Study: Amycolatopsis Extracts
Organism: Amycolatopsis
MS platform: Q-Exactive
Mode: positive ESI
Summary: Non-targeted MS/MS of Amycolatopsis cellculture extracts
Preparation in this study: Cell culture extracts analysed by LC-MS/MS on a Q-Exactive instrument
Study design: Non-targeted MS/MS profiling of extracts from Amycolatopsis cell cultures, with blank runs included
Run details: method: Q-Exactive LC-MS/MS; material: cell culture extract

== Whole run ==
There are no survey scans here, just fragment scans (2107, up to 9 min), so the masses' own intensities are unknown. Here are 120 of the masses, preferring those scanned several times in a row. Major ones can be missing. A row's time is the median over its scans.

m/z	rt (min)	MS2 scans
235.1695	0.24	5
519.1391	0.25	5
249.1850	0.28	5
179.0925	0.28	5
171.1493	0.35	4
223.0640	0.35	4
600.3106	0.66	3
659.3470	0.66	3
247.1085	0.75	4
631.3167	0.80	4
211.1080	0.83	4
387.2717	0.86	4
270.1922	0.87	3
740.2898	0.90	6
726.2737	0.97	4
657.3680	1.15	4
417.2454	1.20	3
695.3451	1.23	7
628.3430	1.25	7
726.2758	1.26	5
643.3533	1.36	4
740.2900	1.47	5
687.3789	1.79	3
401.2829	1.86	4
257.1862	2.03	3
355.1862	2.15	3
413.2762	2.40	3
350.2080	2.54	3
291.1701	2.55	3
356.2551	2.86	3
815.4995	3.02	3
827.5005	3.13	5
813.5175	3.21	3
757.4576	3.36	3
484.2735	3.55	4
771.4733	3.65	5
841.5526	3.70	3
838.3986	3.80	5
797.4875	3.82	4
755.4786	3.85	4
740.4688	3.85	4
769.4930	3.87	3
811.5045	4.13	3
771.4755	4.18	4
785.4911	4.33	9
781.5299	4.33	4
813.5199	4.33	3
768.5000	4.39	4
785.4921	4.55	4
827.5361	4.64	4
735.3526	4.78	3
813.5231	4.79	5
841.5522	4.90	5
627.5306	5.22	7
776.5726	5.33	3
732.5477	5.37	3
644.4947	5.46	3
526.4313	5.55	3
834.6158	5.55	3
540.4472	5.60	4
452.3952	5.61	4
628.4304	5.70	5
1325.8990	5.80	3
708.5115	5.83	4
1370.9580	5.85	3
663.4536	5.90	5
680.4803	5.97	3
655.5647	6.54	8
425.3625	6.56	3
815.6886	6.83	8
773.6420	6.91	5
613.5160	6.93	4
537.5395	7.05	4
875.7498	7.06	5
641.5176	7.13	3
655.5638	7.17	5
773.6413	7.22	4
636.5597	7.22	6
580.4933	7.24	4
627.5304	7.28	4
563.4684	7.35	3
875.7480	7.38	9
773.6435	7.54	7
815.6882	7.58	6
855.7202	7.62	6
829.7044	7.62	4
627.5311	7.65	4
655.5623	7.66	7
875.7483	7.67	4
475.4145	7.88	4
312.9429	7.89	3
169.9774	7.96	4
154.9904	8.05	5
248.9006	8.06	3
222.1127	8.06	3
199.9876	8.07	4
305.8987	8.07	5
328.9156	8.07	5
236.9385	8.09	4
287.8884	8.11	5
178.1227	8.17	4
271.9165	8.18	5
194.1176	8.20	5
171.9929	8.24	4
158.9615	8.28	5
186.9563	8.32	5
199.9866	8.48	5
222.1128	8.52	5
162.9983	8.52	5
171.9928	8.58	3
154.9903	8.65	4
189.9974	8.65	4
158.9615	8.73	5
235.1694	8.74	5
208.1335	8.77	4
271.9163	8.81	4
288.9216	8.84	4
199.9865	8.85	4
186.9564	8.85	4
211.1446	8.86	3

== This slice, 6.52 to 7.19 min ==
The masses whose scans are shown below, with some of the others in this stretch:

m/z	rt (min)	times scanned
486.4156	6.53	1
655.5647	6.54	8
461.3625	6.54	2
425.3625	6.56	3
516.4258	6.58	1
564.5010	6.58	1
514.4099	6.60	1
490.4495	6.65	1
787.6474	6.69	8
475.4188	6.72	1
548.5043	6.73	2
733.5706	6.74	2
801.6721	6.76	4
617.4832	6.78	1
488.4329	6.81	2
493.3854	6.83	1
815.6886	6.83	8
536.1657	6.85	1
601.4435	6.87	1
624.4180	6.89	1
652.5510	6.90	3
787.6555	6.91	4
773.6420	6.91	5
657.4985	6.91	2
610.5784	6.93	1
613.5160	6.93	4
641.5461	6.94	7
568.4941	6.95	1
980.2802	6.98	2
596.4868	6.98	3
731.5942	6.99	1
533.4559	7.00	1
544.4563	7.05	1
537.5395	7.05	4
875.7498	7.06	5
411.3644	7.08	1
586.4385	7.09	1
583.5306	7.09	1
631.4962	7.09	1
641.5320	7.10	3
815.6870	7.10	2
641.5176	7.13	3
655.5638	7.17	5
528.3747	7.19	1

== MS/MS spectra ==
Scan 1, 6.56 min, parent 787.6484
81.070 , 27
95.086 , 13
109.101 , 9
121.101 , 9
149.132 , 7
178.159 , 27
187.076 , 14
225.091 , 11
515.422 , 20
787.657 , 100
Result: Fragments with one fitting formula: 149.132 C11H17+, 121.101 C9H13+, 109.101 C8H13+, 95.086 C7H11+, 81.070 C6H9+.

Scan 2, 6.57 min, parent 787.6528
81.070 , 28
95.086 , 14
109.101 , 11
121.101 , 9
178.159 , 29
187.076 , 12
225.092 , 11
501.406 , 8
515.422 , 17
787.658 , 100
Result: Fragments with one fitting formula: 121.101 C9H13+, 109.101 C8H13+, 95.086 C7H11+, 81.070 C6H9+.

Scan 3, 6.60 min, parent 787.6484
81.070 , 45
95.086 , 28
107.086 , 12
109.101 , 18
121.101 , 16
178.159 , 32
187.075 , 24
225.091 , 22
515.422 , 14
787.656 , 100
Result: Fragments with one fitting formula: 121.101 C9H13+, 109.101 C8H13+, 107.086 C8H11+, 95.086 C7H11+, 81.070 C6H9+.

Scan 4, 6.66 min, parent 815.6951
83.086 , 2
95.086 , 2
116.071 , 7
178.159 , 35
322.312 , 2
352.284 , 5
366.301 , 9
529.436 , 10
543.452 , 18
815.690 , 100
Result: Fragments with one fitting formula: 116.071 C5H10NO2+, 95.086 C7H11+, 83.086 C6H11+.

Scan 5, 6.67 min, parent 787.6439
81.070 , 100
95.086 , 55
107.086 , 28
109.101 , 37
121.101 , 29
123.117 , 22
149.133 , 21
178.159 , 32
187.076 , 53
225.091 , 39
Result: C56H83O2+; most likely C56H82O2 as [M+H]+. No structure assigned. Likely class: Prenol lipids.
Peak assignments: 225.091 C15H13O2+ | 187.076 C12H11O2+ | 149.133 C11H17+ | 123.117 C9H15+ | 121.101 C9H13+ | 109.101 C8H13+ | 107.086 C8H11+ | 95.086 C7H11+ | 81.070 C6H9+
Possible structures for C56H82O2 [M+H]+ (probability): beta-dihydromenaquinone-9, CC(C)=CCCC(C)=CCCC(C)=CCCC(C)=CCCC(C)=CCCC(C)=CCCC(C)=CCCC(C)CCCC(C)=CCC1=C(C)C(=O)c2ccccc2C1=O 0.16 | other 0.84

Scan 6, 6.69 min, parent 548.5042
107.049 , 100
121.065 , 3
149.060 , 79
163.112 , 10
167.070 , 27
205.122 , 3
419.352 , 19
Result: [M+NH4]+ of C35H62O3; a weak lead is Irganox 1076, CCCCCCCCCCCCCCCCCCOC(=O)CCc1cc(C(C)(C)C)c(O)c(C(C)(C)C)c1 or something close to it. Likely class: Fatty Acyls.
Peak assignments: 419.352 C27H47O3+ | 167.070 C9H11O3+ | 163.112 C11H15O+ | 149.060 C9H9O2+ | 107.049 C7H7O+

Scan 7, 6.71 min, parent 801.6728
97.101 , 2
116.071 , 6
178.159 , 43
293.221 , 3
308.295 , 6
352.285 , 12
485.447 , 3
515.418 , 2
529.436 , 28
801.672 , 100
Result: Fragments with one fitting formula: 116.071 C5H10NO2+, 97.101 C7H13+.

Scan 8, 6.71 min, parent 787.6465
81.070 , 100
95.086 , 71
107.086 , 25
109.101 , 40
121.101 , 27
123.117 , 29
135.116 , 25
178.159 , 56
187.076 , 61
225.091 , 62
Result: Fragments with one fitting formula: 135.116 C10H15+, 123.117 C9H15+, 121.101 C9H13+, 109.101 C8H13+, 107.086 C8H11+, 95.086 C7H11+, 81.070 C6H9+.

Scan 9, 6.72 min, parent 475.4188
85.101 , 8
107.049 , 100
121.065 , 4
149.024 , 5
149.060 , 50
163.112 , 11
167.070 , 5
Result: Fragments with one fitting formula: 85.101 C6H13+. Candidate ion formulas, none certain: C28H59O3S+, score 0.15.

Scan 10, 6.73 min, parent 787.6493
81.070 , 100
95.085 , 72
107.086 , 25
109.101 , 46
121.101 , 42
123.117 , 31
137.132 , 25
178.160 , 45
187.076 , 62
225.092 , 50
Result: Fragments with one fitting formula: 137.132 C10H17+, 123.117 C9H15+, 121.101 C9H13+, 109.101 C8H13+, 107.086 C8H11+, 95.085 C7H11+, 81.070 C6H9+.

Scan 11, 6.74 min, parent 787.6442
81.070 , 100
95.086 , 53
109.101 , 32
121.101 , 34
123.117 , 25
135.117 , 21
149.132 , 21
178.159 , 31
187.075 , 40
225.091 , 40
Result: C56H83O2+; most likely C56H82O2 as [M+H]+. No structure assigned.
Peak assignments: 225.091 C15H13O2+ | 187.075 C12H11O2+ | 149.132 C11H17+ | 135.117 C10H15+ | 123.117 C9H15+ | 121.101 C9H13+ | 109.101 C8H13+ | 95.086 C7H11+ | 81.070 C6H9+
Possible structures for C56H82O2 [M+H]+ (probability): beta-dihydromenaquinone-9, CC(C)=CCCC(C)=CCCC(C)=CCCC(C)=CCCC(C)=CCCC(C)=CCCC(C)=CCCC(C)CCCC(C)=CCC1=C(C)C(=O)c2ccccc2C1=O 0.16 | other 0.84

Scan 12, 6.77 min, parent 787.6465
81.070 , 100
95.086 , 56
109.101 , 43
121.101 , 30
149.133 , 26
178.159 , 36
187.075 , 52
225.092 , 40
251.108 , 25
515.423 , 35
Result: Fragments with one fitting formula: 149.133 C11H17+, 121.101 C9H13+, 109.101 C8H13+, 95.086 C7H11+, 81.070 C6H9+.

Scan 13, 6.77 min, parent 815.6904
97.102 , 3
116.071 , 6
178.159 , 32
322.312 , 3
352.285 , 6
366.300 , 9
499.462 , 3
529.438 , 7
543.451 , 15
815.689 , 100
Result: Fragments with one fitting formula: 116.071 C5H10NO2+, 97.102 C7H13+.

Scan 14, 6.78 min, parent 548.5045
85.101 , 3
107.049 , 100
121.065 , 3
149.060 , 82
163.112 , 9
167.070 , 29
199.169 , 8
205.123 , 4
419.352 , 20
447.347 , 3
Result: [M+NH4]+ of C35H62O3; a weak lead is Irganox 1076, CCCCCCCCCCCCCCCCCCOC(=O)CCc1cc(C(C)(C)C)c(O)c(C(C)(C)C)c1 or something close to it. Likely class: Fatty Acyls.
Peak assignments: 419.352 C27H47O3+ | 205.123 C13H17O2+ | 199.169 C12H23O2+ | 167.070 C9H11O3+ | 163.112 C11H15O+ | 149.060 C9H9O2+ | 107.049 C7H7O+

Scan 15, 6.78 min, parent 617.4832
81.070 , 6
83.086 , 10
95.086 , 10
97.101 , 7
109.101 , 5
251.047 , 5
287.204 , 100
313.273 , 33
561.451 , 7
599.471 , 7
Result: Fragments with one fitting formula: 97.101 C7H13+, 95.086 C7H11+, 83.086 C6H11+, 81.070 C6H9+.

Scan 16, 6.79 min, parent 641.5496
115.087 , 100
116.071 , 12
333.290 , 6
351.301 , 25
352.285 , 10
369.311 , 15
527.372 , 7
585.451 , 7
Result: C37H73N2O6+; most likely C37H72N2O6 as [M+H]+. No structure assigned. Likely class: Carboxylic acids and derivatives. This scan alone may not settle the call.
Peak assignments: 369.311 C21H41N2O3+ | 352.285 C21H38NO3+ | 351.301 C21H39N2O2+ | 333.290 C21H37N2O+ | 116.071 C5H10NO2+ | 115.087 C5H11N2O+
Possible structures for C37H72N2O6 [M+H]+ (probability): CCCCCCCCCCCCCC(O)CC(=O)OC(CCCCCCCCCCCCC)CC(=O)NC(CCCN)C(=O)O (in silico) 0.09 | CC(C)CCCCCCCCCCC(O)CC(=O)OC(CCCCCCCCCCC(C)C)CC(=O)NC(CCCN)C(=O)O (in silico) 0.04 | other 0.87

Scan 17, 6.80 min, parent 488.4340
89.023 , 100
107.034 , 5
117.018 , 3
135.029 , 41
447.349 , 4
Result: C28H58NO5+; most likely C28H54O5 as [M+NH4]+. No structure assigned.
Peak assignments: 135.029 C4H7O5+ | 107.034 C3H7O4+ | 89.023 C3H5O3+

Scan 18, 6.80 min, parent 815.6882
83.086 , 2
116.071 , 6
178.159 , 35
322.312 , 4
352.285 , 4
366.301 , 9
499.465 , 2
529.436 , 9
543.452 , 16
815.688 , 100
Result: Fragments with one fitting formula: 116.071 C5H10NO2+, 83.086 C6H11+.

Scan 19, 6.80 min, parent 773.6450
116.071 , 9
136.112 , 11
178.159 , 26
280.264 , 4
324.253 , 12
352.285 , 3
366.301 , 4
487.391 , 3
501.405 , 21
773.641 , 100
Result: Fragments with one fitting formula: 136.112 C9H14N+, 116.071 C5H10NO2+.

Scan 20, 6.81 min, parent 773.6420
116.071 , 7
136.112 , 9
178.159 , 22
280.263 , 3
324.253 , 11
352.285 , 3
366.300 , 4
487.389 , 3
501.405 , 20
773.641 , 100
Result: Fragments with one fitting formula: 136.112 C9H14N+, 116.071 C5H10NO2+.

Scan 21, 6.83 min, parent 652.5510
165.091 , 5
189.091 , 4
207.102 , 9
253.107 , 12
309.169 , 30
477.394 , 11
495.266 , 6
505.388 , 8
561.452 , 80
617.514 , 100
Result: C39H74NO6+; most likely C39H70O6 as [M+NH4]+. No structure assigned.
Peak assignments: 617.514 C39H69O5+ (H2O + NH3 lost) | 477.394 C30H53O4+ | 309.169 C17H25O5+ | 253.107 C13H17O5+ | 207.102 C12H15O3+ | 165.091 C10H13O2+

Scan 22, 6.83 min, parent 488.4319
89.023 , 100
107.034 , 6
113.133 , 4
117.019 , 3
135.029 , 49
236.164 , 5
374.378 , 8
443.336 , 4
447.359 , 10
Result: C28H58NO5+; most likely C28H54O5 as [M+NH4]+. No structure assigned.
Peak assignments: 374.378 C26H48N+ | 236.164 C14H22NO2+ | 135.029 C4H7O5+ | 107.034 C3H7O4+ | 89.023 C3H5O3+

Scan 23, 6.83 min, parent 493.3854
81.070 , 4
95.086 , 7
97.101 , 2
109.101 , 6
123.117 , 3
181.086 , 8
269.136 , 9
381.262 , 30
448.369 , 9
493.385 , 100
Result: Appears at about the same time as scan 17, and the two masses fit one molecule, C28H54O5, as [M+NH4]+ there and [M+Na]+ here. The ion is then C28H54NaO5+.
Peak assignments: 493.385 C28H54NaO5+ precursor | 381.262 C20H38NaO5+ | 269.136 C12H22NaO5+ | 181.086 C10H13O3+ | 123.117 C9H15+ | 109.101 C8H13+ | 97.101 C7H13+ | 95.086 C7H11+ | 81.070 C6H9+

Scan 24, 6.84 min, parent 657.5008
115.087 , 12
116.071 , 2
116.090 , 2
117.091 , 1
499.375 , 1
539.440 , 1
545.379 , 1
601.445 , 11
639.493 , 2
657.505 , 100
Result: Losses from the precursor: H2O to 639.493. Fragments with one fitting formula: 116.071 C5H10NO2+, 115.087 C5H11N2O+.

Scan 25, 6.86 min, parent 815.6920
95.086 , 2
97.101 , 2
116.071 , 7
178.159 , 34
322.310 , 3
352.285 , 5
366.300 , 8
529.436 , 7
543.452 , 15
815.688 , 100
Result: Fragments with one fitting formula: 116.071 C5H10NO2+, 97.101 C7H13+, 95.086 C7H11+.

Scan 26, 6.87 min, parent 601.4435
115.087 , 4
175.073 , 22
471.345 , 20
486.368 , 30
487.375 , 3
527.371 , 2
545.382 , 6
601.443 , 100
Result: Tentative composition C35H62NaO6+.
Peak assignments: 601.443 C35H62NaO6+ precursor | 545.382 C31H54NaO6+ (C4H8 lost) | 527.371 C31H52NaO5+ (C4H10O lost) | 487.375 C29H52NaO4+ | 486.368 C29H51NaO4+• | 471.345 C28H48NaO4+ | 175.073 C9H12NaO2+

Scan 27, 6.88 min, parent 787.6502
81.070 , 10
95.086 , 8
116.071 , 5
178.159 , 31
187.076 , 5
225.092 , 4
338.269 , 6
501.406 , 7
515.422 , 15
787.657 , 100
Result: Fragments with one fitting formula: 116.071 C5H10NO2+, 95.086 C7H11+, 81.070 C6H9+.

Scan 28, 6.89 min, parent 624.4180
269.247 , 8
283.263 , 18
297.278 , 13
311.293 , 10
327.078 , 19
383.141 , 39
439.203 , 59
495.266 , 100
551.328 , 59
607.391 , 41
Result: Tentative composition C38H59NO4P+.
Peak assignments: 607.391 C38H56O4P+ (NH3 lost) | 551.328 C34H48O4P+ (C4H11N lost) | 495.266 C30H40O4P+ | 439.203 C26H32O4P+ | 383.141 C22H24O4P+ | 327.078 C18H16O4P+
Possible structures for C38H55O4P [M+NH4]+ (probability): CC(C)(C)c1ccc(OP(=O)(Oc2ccc(C(C)(C)C)cc2C(C)(C)C)Oc2ccc(C(C)(C)C)cc2C(C)(C)C)cc1 (in silico) 0.15 | other 0.85

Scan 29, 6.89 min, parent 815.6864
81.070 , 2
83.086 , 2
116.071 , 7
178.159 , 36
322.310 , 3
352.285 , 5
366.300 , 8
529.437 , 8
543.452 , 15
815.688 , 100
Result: Fragments with one fitting formula: 116.071 C5H10NO2+, 83.086 C6H11+, 81.070 C6H9+.

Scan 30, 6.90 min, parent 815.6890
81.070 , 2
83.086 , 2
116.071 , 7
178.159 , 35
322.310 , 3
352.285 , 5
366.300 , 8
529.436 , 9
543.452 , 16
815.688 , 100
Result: Fragments with one fitting formula: 116.071 C5H10NO2+, 83.086 C6H11+, 81.070 C6H9+.

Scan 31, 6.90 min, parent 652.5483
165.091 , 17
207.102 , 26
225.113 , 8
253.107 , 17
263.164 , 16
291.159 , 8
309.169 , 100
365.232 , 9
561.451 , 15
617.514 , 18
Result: Tentative composition C39H74NO6+. This scan alone may not settle the call.
Peak assignments: 617.514 C39H69O5+ (H2O + NH3 lost) | 309.169 C17H25O5+ | 291.159 C17H23O4+ | 263.164 C16H23O3+ | 253.107 C13H17O5+ | 225.113 C12H17O4+ | 207.102 C12H15O3+ | 165.091 C10H13O2+

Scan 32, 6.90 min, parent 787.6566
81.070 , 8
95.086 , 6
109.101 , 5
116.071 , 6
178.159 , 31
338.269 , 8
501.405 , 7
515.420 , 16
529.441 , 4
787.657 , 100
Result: Fragments with one fitting formula: 116.071 C5H10NO2+, 109.101 C8H13+, 95.086 C7H11+, 81.070 C6H9+.

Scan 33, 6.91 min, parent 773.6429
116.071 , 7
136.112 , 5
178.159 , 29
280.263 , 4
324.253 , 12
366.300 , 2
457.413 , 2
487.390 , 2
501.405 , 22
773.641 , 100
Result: Fragments with one fitting formula: 136.112 C9H14N+, 116.071 C5H10NO2+.

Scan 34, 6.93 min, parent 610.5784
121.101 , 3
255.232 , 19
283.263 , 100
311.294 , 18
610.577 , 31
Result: Tentative composition C38H76NO4+.
Peak assignments: 610.577 C38H76NO4+ precursor | 311.294 C20H39O2+ | 283.263 C18H35O2+ | 255.232 C16H31O2+
Possible structures for C38H76NO4 [M]+ (probability): bis(2-hexadecanoyloxyethyl)-dimethylazanium, CCCCCCCCCCCCCCCC(=O)OCC[N+](C)(C)CCOC(=O)CCCCCCCCCCCCCCC 0.36 | other 0.64

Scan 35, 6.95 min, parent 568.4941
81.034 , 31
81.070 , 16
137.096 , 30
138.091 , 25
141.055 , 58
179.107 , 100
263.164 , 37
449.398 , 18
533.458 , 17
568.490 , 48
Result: Tentative composition C34H66NO5+.
Peak assignments: 568.490 C34H66NO5+ precursor | 533.458 C34H61O4+ (H2O + NH3 lost) | 449.398 C29H53O3+ | 263.164 C16H23O3+ | 179.107 C11H15O2+ | 141.055 C7H9O3+ | 137.096 C9H13O+ | 81.070 C6H9+ | 81.034 C5H5O+

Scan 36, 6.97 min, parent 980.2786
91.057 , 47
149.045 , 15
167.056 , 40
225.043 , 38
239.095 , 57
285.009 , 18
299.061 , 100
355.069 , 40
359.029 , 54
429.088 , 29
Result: Reads as siloxane background ion.

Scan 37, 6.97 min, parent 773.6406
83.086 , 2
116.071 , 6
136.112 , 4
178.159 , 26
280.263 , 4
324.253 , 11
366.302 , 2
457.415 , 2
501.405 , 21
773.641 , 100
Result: Fragments with one fitting formula: 136.112 C9H14N+, 116.071 C5H10NO2+, 83.086 C6H11+.

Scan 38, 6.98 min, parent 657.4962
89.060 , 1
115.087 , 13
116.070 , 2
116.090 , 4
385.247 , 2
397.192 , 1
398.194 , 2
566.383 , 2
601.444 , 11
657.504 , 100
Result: Fragments with one fitting formula: 116.070 C5H10NO2+, 115.087 C5H11N2O+, 89.060 C4H9O2+.

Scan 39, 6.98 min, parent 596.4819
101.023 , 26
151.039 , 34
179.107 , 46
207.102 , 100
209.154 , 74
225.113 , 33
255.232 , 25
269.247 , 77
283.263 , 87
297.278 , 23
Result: Fragments with one fitting formula: 101.023 C4H5O3+.

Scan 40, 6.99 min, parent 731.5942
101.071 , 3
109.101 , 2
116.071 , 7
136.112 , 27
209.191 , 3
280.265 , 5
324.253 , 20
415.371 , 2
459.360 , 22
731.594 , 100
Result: Fragments with one fitting formula: 136.112 C9H14N+, 116.071 C5H10NO2+, 109.101 C8H13+, 101.071 C4H9N2O+. Candidate ion formulas, none certain: C44H79N2O6+, score 0.24.

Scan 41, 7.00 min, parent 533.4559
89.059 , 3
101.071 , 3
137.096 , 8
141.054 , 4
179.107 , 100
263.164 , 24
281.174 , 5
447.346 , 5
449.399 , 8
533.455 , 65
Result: Tentative composition C34H61O4+.
Peak assignments: 533.455 C34H61O4+ precursor | 449.399 C29H53O3+ (C5H8O lost) | 447.346 C28H47O4+ (C6H14 lost) | 281.174 C16H25O4+ | 263.164 C16H23O3+ | 179.107 C11H15O2+ | 137.096 C9H13O+

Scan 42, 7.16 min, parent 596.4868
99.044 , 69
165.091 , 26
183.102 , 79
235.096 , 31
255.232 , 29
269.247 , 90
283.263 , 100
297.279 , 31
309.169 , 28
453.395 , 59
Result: C35H66NO6+; most likely C35H62O6 as [M+NH4]+. No structure assigned. This scan alone may not settle the call.
Peak assignments: 453.395 C28H53O4+ | 309.169 C17H25O5+ | 297.279 C19H37O2+ | 283.263 C18H35O2+ | 269.247 C17H33O2+ | 255.232 C16H31O2+ | 235.096 C13H15O4+ | 183.102 C10H15O3+ | 165.091 C10H13O2+ | 99.044 C5H7O2+

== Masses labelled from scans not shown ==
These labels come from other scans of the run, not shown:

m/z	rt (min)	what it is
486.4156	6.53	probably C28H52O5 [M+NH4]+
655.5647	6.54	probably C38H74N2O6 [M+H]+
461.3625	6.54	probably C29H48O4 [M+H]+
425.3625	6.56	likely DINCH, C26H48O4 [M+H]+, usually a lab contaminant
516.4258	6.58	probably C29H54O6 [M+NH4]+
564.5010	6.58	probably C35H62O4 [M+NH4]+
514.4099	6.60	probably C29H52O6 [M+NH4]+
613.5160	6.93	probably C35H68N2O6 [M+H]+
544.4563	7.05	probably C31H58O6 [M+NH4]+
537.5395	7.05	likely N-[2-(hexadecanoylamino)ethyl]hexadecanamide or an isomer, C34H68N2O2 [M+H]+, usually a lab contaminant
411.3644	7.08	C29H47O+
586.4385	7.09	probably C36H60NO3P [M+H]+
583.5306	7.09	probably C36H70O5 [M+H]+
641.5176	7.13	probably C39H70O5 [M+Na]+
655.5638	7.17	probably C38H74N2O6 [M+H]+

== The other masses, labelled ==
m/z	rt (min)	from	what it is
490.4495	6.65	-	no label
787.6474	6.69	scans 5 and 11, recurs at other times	probably C56H82O2 [M+H]+ (perhaps background, or a peak's tail)
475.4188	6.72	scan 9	no label
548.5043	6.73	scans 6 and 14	tentatively Irganox 1076 or an isomer, C35H62O3 [M+NH4]+, usually a lab contaminant
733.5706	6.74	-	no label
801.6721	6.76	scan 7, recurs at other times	no label (perhaps background, or a peak's tail)
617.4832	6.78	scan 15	no label
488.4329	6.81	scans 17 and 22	probably C28H54O5 [M+NH4]+
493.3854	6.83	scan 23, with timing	probably [M+Na]+ of the molecule that gives 488.4329 (C28H54O5)
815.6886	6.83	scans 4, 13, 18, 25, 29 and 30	no label
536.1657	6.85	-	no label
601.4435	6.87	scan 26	tentatively C35H62NaO6+
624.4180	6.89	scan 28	tentatively C38H59NO4P+
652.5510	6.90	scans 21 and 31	probably C39H70O6 [M+NH4]+
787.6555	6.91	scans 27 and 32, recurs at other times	no label (perhaps background, or a peak's tail)
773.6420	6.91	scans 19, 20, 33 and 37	no label
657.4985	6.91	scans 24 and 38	no label
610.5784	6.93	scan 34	tentatively C38H76NO4+
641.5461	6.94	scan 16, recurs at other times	probably C37H72N2O6 [M+H]+ (perhaps background, or a peak's tail)
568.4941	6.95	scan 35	tentatively C34H66NO5+
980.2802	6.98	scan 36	probably a siloxane background ion
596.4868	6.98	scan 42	probably C35H62O6 [M+NH4]+
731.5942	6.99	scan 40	no label
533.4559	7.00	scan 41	tentatively C34H61O4+
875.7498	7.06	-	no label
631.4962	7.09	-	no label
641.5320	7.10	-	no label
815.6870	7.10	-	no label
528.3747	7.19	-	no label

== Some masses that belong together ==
- At 6.81 min, 2 masses probably come from one molecule, C28H54O5: 488.4329 [M+NH4]+ and 493.3854 [M+Na]+.